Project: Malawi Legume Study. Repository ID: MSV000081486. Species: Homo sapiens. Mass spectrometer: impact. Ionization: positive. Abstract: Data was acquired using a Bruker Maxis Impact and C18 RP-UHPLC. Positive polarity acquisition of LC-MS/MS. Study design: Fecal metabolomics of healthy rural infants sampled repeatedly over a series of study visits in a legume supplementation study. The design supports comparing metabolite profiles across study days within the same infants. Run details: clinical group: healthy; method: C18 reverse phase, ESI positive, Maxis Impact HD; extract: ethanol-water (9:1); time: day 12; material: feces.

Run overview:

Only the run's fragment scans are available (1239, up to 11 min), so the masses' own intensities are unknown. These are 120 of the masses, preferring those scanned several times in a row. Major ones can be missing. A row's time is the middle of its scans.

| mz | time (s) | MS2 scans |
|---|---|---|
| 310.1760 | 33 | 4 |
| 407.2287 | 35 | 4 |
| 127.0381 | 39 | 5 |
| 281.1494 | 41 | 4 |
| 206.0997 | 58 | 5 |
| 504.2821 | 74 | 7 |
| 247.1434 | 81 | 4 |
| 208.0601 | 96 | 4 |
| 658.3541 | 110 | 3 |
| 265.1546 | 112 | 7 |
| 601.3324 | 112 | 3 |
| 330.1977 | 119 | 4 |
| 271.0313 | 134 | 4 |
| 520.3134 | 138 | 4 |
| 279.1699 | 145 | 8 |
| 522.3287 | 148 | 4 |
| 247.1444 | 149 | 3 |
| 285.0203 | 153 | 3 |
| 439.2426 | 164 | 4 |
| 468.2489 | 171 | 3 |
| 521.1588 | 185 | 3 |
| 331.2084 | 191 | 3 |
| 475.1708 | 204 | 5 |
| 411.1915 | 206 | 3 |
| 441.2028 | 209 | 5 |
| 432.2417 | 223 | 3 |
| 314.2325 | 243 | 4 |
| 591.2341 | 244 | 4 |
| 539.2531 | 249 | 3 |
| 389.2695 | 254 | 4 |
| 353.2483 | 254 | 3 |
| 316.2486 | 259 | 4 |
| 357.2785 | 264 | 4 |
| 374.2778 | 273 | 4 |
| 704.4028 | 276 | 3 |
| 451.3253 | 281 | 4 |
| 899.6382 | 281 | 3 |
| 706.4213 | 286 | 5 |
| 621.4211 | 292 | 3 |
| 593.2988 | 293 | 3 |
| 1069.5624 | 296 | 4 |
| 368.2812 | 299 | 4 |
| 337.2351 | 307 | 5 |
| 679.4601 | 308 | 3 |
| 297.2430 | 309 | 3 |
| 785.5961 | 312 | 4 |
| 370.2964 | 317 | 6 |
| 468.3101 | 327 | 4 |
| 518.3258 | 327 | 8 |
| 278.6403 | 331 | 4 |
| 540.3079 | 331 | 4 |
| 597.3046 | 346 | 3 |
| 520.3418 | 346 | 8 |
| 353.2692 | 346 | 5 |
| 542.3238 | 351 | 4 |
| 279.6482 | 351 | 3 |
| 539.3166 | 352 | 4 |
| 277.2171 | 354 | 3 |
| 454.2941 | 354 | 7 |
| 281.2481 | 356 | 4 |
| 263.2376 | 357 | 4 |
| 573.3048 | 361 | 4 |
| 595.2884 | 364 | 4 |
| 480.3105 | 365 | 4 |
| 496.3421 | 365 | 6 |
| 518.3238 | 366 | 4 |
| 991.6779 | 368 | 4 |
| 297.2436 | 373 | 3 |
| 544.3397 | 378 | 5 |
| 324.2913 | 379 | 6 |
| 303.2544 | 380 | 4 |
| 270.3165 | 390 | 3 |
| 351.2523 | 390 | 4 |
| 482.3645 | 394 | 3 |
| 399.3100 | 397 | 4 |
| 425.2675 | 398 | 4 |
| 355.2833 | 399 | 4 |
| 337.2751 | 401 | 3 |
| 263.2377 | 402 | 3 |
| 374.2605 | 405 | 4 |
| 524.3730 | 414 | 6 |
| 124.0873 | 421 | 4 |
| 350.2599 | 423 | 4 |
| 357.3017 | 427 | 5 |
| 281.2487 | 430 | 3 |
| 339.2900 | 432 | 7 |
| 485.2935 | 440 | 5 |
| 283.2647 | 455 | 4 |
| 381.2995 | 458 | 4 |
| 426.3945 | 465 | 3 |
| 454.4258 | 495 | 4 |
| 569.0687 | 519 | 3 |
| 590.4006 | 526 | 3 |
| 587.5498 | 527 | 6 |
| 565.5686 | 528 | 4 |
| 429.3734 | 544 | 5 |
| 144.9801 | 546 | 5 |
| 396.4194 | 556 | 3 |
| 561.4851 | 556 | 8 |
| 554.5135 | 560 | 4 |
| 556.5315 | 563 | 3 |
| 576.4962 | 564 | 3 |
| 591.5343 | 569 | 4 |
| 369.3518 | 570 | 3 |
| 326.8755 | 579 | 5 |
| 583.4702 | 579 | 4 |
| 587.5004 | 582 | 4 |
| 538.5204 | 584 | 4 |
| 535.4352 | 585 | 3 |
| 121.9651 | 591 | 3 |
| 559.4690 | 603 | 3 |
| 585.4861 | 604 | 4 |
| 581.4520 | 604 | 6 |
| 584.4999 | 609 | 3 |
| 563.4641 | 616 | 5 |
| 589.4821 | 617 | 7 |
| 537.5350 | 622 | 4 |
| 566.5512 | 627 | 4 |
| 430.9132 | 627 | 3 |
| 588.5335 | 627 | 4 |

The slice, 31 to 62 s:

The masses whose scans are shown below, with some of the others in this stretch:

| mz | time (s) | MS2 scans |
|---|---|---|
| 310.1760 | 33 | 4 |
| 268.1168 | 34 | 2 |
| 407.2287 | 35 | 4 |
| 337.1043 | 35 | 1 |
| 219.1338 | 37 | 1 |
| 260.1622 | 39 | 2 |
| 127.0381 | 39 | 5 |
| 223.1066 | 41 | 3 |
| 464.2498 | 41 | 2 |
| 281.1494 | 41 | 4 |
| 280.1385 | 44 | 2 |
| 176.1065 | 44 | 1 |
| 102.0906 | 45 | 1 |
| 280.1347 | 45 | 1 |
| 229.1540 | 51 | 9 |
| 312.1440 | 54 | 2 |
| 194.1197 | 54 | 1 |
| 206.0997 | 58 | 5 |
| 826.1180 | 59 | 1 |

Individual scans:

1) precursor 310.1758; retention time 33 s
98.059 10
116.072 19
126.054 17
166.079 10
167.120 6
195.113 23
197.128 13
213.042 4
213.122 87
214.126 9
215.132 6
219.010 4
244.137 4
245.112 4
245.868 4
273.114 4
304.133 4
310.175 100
C15H24N3O4+; most likely C15H23N3O4 as [M+H]+. No structure assigned. This scan alone may not settle the call. Confidence 0.74.
Annotated peaks:
  310.175 C15H24N3O4+ (precursor)
  213.122 C10H17N2O3+ (C5H7NO lost)
  197.128 C10H17N2O2+ (C5H7NO2 lost)
  195.113 C10H15N2O2+ (C5H9NO2 lost)
  126.054 C6H8NO2+ (C9H16N2O2 lost)
  98.059 C5H8NO+
Structure candidates for C15H23N3O4 [M+H]+, most likely first:
  Pro-Pro-Pro, O=C(O)C1CCCN1C(=O)C1CCCN1C(=O)C1CCCN1 (16%)
  none of these (84%)

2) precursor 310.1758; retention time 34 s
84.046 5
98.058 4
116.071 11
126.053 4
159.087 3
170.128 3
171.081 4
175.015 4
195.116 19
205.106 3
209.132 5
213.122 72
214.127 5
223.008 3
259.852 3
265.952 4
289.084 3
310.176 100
C15H24N3O4+; most likely C15H23N3O4 as [M+H]+. No structure assigned. This scan alone may not settle the call. Confidence 0.75.
Annotated peaks:
  310.176 C15H24N3O4+ (precursor)
  213.122 C10H17N2O3+ (C5H7NO lost)
  171.081 C12H11O+
  170.128 C8H16N3O+ (C7H8O3 lost)
  116.071 C5H10NO2+ (C10H14N2O2 lost)
Structure candidates for C15H23N3O4 [M+H]+, most likely first:
  Pro-Pro-Pro, O=C(O)C1CCCN1C(=O)C1CCCN1C(=O)C1CCCN1 (16%)
  none of these (84%)

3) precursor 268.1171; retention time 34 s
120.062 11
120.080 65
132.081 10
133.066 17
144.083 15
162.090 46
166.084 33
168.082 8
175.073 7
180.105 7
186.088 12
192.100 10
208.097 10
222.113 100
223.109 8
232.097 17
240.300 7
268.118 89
C13H18NO5+; most likely C13H17NO5 as [M+H]+. No structure assigned. Confidence 0.81.
Annotated peaks:
  268.118 C13H18NO5+ (precursor)
  232.097 C13H14NO3+ (2 H2O lost)
  222.113 C12H16NO3+ (CH2O2 lost)
  208.097 C11H14NO3+ (C2H4O2 lost)
  192.100 C11H14NO2+ (C2H4O3 lost)
  162.090 C10H12NO+ (C3H6O4 lost)
  132.081 C9H10N+ (C4H8O5 lost)
  120.080 C8H10N+ (C5H8O5 lost)

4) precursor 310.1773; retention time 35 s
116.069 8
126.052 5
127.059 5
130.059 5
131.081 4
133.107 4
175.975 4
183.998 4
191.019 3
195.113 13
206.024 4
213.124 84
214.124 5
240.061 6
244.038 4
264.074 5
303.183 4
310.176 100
Ion formula probably C15H24N3O4+. Confidence 0.56.
Annotated peaks:
  310.176 C15H24N3O4+ (precursor)
  213.124 C10H17N2O3+ (C5H7NO lost)
  195.113 C10H15N2O2+ (C5H9NO2 lost)
  131.081 C5H11N2O2+ (C10H13NO2 lost)
  116.069 C5H10NO2+ (C10H14N2O2 lost)
Structure candidates for C15H23N3O4 [M+H]+, most likely first:
  Pro-Pro-Pro, O=C(O)C1CCCN1C(=O)C1CCCN1C(=O)C1CCCN1 (39%)
  none of these (61%)

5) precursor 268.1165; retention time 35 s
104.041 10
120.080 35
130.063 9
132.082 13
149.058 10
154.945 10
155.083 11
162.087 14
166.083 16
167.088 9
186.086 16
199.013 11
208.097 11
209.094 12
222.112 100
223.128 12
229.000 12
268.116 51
C13H18NO5+; most likely C13H17NO5 as [M+H]+. No structure assigned. This scan alone may not settle the call. Confidence 0.73.
Annotated peaks:
  268.116 C13H18NO5+ (precursor)
  222.112 C12H16NO3+ (CH2O2 lost)
  208.097 C11H14NO3+ (C2H4O2 lost)
  149.058 C9H9O2+ (C4H9NO3 lost)
  132.082 C9H10N+ (C4H8O5 lost)
  120.080 C8H10N+ (C5H8O5 lost)

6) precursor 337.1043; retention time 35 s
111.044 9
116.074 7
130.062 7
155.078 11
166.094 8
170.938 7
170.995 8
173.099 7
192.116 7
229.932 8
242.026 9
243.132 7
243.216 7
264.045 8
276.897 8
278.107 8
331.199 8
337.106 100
Ion formula probably C18H18NaO5+. Another ion of the same compound would help confirm this.

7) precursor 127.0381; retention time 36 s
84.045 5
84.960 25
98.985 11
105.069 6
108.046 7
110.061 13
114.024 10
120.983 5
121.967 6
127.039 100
Ion formula probably C6H7O3+. This scan alone may not settle the call.

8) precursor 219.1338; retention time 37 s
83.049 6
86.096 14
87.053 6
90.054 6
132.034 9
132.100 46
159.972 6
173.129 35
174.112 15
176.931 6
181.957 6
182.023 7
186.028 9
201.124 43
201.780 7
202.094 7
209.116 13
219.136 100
Losses from the precursor: CH3NO to 174.112. Low-mass fragments fit 90.054 C3H8NO2+, 86.096 C5H12N+. No confident formula. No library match.

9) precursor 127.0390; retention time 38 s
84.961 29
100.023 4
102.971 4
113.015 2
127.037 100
Ion formula probably C6H7O3+. This scan alone may not settle the call.

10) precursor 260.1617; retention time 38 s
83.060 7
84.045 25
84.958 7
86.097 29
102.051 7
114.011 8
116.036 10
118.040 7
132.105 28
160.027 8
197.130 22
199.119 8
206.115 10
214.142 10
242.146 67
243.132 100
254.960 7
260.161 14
The ion is C11H22N3O4+. Confidence 0.97.
Annotated peaks:
  260.161 C11H22N3O4+ (precursor)
  243.132 C11H19N2O4+ (NH3 lost)
  118.040 C6H4N3+
  86.097 C5H12N+ (C6H10N2O4 lost)
  84.045 C4H6NO+ (C7H16N2O3 lost)
  83.060 C4H7N2+ (C7H15NO4 lost)
Structure candidates, most likely first:
  Pyroglutamylleucine, CC(C)CC(NC(=O)C1CCC(=O)N1)C(=O)O as [M+NH4]+ (22%)
  CC(C)CC(NC(=O)CCC(N)C(N)=O)C(=O)O as [M+H]+ (in silico) (5%)
  none of these (73%)

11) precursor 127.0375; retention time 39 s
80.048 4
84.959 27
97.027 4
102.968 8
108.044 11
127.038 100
Likely inorganic or metal-containing ion. This scan alone may not settle the call. Confidence 0.67.

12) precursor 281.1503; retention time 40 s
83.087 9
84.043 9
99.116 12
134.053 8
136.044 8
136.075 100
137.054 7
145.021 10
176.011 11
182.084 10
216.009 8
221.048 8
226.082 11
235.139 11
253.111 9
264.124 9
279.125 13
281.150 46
C14H21N2O4+; most likely C14H20N2O4 as [M+H]+. No structure assigned. Confidence 0.80.
Annotated peaks:
  281.150 C14H21N2O4+ (precursor)
  264.124 C14H18NO4+ (NH3 lost)
  137.054 C3H9N2O4+ (C11H12 lost)
  136.075 C8H10NO+ (C6H11NO3 lost)
  99.116 C7H15+ (C7H6N2O4 lost)

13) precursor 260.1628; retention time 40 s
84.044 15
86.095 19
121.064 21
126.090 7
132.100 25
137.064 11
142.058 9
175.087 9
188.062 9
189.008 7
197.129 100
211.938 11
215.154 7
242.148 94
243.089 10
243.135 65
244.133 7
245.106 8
Ion formula probably C11H22N3O4+. Confidence 0.80.
Annotated peaks:
  243.135 C11H19N2O4+ (NH3 lost)
  242.148 C11H20N3O3+ (H2O lost)
  197.129 C10H17N2O2+ (CH5NO2 lost)
  175.087 C10H11N2O+
  126.090 C7H12NO+ (C4H10N2O3 lost)
  121.064 C8H9O+
  86.095 C5H12N+ (C6H10N2O4 lost)
  84.044 C4H6NO+ (C7H16N2O3 lost)
Structure candidates for C11H18N2O4 [M+NH4]+, most likely first:
  Pyroglutamylleucine, CC(C)CC(NC(=O)C1CCC(=O)N1)C(=O)O (22%)
  PyroglutamylIsoleucine, CCC(C)C(NC(=O)C1CCC(=O)N1)C(=O)O (7%)
  none of these (71%)

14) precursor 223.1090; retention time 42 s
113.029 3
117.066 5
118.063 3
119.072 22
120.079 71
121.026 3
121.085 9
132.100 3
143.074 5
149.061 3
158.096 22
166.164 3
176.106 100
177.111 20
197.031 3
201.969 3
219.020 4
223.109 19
C11H15N2O3+; most likely C11H14N2O3 as [M+H]+. No structure assigned.

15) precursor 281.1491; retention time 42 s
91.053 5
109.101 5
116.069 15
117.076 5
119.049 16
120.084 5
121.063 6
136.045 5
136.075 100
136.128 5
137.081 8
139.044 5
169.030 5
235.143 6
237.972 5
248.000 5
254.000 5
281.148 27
[M+H]+ of C14H20N2O4; a weak lead is Tyrosyl-Valine, CC(C)C(NC(=O)C(N)Cc1ccc(O)cc1)C(=O)O or something close to it. Confidence 0.57.
Annotated peaks:
  281.148 C14H21N2O4+ (precursor)
  235.143 C13H19N2O2+ (CH2O2 lost)
  137.081 C5H13O4+ (C9H8N2 lost)
  136.075 C8H10NO+ (C6H11NO3 lost)
  121.063 C8H9O+ (C6H12N2O3 lost)
  119.049 C8H7O+ (C6H14N2O3 lost)
  116.069 C5H10NO2+ (C9H11NO2 lost)
  109.101 C8H13+ (C6H8N2O4 lost)
  91.053 C7H7+ (C7H14N2O4 lost)
Structure candidates for C14H20N2O4 [M+H]+, most likely first:
  Tyrosyl-Valine, CC(C)C(NC(=O)C(N)Cc1ccc(O)cc1)C(=O)O (44%)
  none of these (56%)

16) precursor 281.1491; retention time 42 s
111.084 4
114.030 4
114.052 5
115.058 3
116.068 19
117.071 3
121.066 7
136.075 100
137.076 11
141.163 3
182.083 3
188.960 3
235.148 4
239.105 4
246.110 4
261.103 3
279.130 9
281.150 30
[M+H]+ of C14H20N2O4; a weak lead is Tyrosyl-Valine, CC(C)C(NC(=O)C(N)Cc1ccc(O)cc1)C(=O)O or something close to it. Confidence 0.58.
Annotated peaks:
  281.150 C14H21N2O4+ (precursor)
  136.075 C8H10NO+ (C6H11NO3 lost)
Structure candidates for C14H20N2O4 [M+H]+, most likely first:
  Tyrosyl-Valine, CC(C)C(NC(=O)C(N)Cc1ccc(O)cc1)C(=O)O (41%)
  CCOC(=O)C(C)NC(=O)C(N)Cc1ccc(O)cc1 (3%)
  none of these (56%)

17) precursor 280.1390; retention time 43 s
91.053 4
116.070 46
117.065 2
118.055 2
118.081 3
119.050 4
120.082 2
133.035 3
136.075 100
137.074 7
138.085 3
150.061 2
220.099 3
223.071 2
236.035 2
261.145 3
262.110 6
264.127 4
Low-mass fragments fit 116.070 C5H10NO2+. Ranked ion formulas (unconfirmed): C11H22NO7+ 0.72. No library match.

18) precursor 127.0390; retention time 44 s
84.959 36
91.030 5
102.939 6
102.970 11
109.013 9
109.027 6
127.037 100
Ion formula probably C6H7O3+.

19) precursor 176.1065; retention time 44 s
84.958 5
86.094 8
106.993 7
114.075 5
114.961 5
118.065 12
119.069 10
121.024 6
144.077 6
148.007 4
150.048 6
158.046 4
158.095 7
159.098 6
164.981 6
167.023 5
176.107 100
The ion is C11H14NO+. This scan alone may not settle the call.

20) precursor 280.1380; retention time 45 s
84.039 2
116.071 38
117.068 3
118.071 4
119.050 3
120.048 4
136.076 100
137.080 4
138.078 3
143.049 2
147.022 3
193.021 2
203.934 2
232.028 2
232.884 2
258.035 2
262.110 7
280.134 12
Low-mass fragments fit 116.071 C5H10NO2+. Ranked ion formulas (unconfirmed): C15H22NO2S+ 0.23; C11H22NO7+ 0.14. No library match.

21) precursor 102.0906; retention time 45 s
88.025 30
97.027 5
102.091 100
The ion is C5H12NO+. This scan alone may not settle the call.

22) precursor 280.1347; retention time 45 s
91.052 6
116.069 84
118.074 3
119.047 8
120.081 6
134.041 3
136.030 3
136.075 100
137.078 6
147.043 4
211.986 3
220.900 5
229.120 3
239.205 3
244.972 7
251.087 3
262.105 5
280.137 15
Ranked ion formulas (unconfirmed): C18H18NO2+ 0.94. If right, neutral C18H17NO2, [M+H]+. If C18H18NO2+: assigned product ions: 147.043 C9H7O2+, 136.075 C8H10NO+, 120.081 C8H10N+, 116.069 C5H10NO2+. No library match.

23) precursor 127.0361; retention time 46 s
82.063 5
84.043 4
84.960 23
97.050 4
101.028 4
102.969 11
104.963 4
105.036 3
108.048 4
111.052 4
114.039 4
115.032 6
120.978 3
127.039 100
Likely inorganic or metal-containing ion. This scan alone may not settle the call. Confidence 0.71.

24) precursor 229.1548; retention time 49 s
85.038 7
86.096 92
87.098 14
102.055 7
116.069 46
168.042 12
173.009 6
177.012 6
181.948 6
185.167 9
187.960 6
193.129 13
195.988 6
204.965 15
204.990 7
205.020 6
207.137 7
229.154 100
C11H21N2O3+; most likely C11H20N2O3 as [M+H]+. No structure assigned. Confidence 0.82.
Annotated peaks:
  229.154 C11H21N2O3+ (precursor)
  116.069 C5H10NO2+ (C6H11NO lost)
  102.055 C4H8NO2+ (C7H13NO lost)
  86.096 C5H12N+ (C6H9NO3 lost)
Structure candidates for C11H20N2O3 [M+H]+, most likely first:
  Leucylproline, CC(C)CC(N)C(=O)N1CCCC1C(=O)O (10%)
  H-Ile-Pro-OH, CCC(C)C(N)C(=O)N1CCCC1C(=O)O (6%)
  none of these (84%)

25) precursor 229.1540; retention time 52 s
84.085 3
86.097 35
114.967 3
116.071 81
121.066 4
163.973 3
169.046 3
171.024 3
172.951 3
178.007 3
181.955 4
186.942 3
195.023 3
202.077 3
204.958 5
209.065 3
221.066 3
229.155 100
C11H21N2O3+; most likely C11H20N2O3 as [M+H]+. No structure assigned. This scan alone may not settle the call. Confidence 0.92.
Annotated peaks:
  229.155 C11H21N2O3+ (precursor)
  116.071 C5H10NO2+ (C6H11NO lost)
  86.097 C5H12N+ (C6H9NO3 lost)

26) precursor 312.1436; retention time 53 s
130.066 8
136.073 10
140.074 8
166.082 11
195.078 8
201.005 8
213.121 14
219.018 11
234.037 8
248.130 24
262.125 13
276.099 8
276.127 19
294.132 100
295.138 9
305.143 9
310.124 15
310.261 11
C15H22NO6+; most likely C15H21NO6 as [M+H]+. No structure assigned. This scan alone may not settle the call. Confidence 0.70.
Annotated peaks:
  294.132 C15H20NO5+ (H2O lost)
  130.066 C9H8N+ (C6H14O6 lost)

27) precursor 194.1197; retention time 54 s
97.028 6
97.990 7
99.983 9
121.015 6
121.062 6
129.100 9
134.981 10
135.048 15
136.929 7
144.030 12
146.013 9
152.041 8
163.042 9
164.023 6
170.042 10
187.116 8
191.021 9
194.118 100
Ion formula probably C11H16NO2+. This scan alone may not settle the call.

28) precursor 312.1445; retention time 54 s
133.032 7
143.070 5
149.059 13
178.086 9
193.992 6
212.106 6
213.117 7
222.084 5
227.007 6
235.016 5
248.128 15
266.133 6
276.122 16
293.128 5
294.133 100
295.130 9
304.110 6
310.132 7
C15H22NO6+; most likely C15H21NO6 as [M+H]+. No structure assigned. Confidence 0.77.
Annotated peaks:
  294.133 C15H20NO5+ (H2O lost)
  276.122 C15H18NO4+ (2 H2O lost)
  248.128 C14H18NO3+ (CH2O2 + H2O lost)
  212.106 C14H14NO+
  178.086 C10H12NO2+ (C5H10O4 lost)
  149.059 C9H9O2+ (C6H13NO4 lost)
  143.070 C7H11O3+ (C8H11NO3 lost)

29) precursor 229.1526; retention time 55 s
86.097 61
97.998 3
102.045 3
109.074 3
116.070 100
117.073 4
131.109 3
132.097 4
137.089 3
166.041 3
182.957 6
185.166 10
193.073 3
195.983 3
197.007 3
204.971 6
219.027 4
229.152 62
Low-mass fragments fit 116.070 C5H10NO2+, 86.097 C5H12N+. No confident formula. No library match.

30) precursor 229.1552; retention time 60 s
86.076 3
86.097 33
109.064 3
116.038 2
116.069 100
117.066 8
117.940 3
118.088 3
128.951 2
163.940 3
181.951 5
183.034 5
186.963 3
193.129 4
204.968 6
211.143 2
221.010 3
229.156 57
Ranked ion formulas (unconfirmed): C11H21N2O3+ 0.87. If right, neutral C11H20N2O3, [M+H]+. If C11H21N2O3+: fragments: 117.066 C4H9N2O2+, 116.069 C5H10NO2+, 86.097 C5H12N+. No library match.

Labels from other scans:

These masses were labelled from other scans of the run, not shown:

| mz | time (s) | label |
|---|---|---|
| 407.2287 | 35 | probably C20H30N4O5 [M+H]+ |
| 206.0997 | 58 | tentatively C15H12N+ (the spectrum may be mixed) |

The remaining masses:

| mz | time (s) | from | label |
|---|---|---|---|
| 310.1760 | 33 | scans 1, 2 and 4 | probably C15H23N3O4 [M+H]+ |
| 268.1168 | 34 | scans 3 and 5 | probably C13H17NO5 [M+H]+ |
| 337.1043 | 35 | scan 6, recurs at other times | tentatively C18H18NaO5+ (perhaps background, or a peak's tail) |
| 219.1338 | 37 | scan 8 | unassigned |
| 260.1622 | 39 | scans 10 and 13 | C11H22N3O4+ |
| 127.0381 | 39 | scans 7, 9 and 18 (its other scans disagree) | tentatively C6H7O3+ |
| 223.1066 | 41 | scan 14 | probably C11H14N2O3 [M+H]+ |
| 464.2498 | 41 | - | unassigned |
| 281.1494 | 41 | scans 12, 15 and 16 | tentatively Tyrosyl-Valine or an isomer, C14H20N2O4 [M+H]+ |
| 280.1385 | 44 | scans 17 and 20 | unassigned |
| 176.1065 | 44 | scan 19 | probably C11H14NO+ |
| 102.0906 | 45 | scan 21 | probably C5H12NO+ |
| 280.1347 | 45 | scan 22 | unassigned |
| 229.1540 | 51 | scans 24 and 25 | probably C11H20N2O3 [M+H]+ |
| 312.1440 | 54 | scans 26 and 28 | probably C15H21NO6 [M+H]+ |
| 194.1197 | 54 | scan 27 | tentatively C11H16NO2+ |
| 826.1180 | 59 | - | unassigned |